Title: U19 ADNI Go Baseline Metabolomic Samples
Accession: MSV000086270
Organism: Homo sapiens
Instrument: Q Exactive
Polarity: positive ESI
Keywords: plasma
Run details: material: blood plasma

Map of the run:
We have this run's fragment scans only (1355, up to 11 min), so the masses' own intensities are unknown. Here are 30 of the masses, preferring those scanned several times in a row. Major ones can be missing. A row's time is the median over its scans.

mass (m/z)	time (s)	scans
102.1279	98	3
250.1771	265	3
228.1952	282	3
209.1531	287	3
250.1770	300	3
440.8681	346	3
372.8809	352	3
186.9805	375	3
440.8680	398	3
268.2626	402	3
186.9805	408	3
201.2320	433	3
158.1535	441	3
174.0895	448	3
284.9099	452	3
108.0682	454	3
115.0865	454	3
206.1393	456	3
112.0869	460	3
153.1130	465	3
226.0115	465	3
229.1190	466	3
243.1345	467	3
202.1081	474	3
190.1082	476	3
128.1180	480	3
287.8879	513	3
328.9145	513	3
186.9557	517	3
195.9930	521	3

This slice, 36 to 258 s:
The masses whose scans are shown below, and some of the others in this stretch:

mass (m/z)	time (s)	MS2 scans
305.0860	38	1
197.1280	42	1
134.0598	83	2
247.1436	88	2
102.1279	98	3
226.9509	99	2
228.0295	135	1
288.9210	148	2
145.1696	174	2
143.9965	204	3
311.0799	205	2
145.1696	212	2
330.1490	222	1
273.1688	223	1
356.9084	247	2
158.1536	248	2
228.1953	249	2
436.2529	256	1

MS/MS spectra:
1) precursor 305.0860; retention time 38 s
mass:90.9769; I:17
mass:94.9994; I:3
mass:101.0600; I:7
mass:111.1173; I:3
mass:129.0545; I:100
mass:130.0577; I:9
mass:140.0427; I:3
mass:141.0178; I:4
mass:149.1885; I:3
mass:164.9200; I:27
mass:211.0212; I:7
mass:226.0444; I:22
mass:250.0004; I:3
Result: Ranked ion formulas (unconfirmed): C12H17O9+ 0.35. Losses from the precursor: C6H8O6 to 129.0545. By mass alone: 129.0545 C6H9O3+, 101.0600 C5H9O2+.

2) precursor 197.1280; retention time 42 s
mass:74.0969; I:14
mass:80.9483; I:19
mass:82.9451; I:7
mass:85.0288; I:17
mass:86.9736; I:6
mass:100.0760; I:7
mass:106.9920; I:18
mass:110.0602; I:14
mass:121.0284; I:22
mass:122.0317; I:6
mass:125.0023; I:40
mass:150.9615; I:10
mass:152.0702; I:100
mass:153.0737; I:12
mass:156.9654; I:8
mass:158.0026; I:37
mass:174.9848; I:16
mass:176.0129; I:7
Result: The ion is C10H17N2O2+. Some main peaks are unassigned, so the spectrum may be mixed.

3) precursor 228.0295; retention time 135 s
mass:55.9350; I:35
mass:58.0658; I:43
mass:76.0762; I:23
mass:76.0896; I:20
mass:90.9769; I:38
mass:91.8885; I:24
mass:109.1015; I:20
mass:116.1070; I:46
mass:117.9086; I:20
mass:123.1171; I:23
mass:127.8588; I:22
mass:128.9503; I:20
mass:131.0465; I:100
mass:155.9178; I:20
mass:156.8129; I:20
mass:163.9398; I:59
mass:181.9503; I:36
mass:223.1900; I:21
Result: Unknown.

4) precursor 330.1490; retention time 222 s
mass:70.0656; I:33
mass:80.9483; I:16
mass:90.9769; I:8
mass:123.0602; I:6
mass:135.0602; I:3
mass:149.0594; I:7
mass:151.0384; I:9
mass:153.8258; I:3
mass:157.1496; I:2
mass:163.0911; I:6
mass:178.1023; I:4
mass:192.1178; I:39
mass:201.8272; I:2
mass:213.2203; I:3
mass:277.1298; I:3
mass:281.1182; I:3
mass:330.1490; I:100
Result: [M+H]+ of C19H20FNO3, probably Paroxetine, Fc1ccc(C2CCNCC2COc2ccc3c(c2)OCO3)cc1. Estimated probability 0.84. Class: Piperidines.
Peaks:
70.0656 = C4H8N+
123.0602 = C8H8F+
135.0602 = C9H8F+
149.0594 = C9H9O2+
151.0384 = C8H7O3+ (*COc1ccc2c(c1)OCO2)
163.0911 = C11H12F+
178.1023 = C11H13FN+ (*C1CNCCC1c1ccc(F)cc1)
192.1178 = C12H15FN+ (*CC1CNCCC1c1ccc(F)cc1)
330.1490 = C19H21FNO3+ (precursor)
Chance of each structure for C19H20FNO3 [M+H]+:
0.84 Paroxetine, Fc1ccc(C2CCNCC2COc2ccc3c(c2)OCO3)cc1
0.05 CN1CCC(c2ccc(F)cc2)C(Oc2ccc3c(c2)COO3)C1
0.11 none of these

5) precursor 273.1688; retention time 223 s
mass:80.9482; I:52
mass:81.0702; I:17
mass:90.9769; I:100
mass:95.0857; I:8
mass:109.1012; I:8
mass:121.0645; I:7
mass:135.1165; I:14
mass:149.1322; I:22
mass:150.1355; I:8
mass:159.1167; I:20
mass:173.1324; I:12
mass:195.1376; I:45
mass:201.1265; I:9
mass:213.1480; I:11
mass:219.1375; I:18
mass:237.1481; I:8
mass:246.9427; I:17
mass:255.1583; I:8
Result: Ion C14H25O5+, likely [M+H]+ of C14H24O5; structure open.

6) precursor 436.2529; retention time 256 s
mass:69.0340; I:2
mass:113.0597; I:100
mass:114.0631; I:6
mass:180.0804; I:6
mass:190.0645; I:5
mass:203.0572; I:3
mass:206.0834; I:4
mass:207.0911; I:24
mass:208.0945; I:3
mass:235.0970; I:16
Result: Tentatively C=C(C)C(=O)OCCOCCOCCOCCOCCOCCOC(=O)C(=C)C (C20H34O9, [M+NH4]+). This scan alone may not settle the call. Estimated probability 0.51.
Peaks:
113.0597 = C6H9O2+
180.0804 = C13H10N+
190.0645 = C14H8N+
235.0970 = C13H15O4+
Chance of each structure for C20H34O9 [M+NH4]+:
0.51 C=C(C)C(=O)OCCOCCOCCOCCOCCOCCOC(=O)C(=C)C
0.49 none of these

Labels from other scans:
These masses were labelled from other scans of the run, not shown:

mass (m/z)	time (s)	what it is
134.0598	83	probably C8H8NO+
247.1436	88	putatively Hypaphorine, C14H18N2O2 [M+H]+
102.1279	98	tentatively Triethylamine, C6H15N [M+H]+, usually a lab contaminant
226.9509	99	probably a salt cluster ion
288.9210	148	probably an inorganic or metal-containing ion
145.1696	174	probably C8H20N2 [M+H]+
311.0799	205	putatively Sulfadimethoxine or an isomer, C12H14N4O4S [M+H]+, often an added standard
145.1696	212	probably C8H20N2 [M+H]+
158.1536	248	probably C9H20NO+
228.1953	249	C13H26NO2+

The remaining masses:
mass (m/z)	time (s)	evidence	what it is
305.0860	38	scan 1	not assigned
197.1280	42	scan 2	probably C10H17N2O2+ (the spectrum may be mixed)
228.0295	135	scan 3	not assigned
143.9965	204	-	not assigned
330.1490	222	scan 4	likely Paroxetine, C19H20FNO3 [M+H]+
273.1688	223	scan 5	probably C14H24O5 [M+H]+
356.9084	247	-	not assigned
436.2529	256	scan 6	tentatively C=C(C)C(=O)OCCOCCOCCOCCOCCOCCOC(=O)C(=C)C, C20H34O9 [M+NH4]+, usually a lab contaminant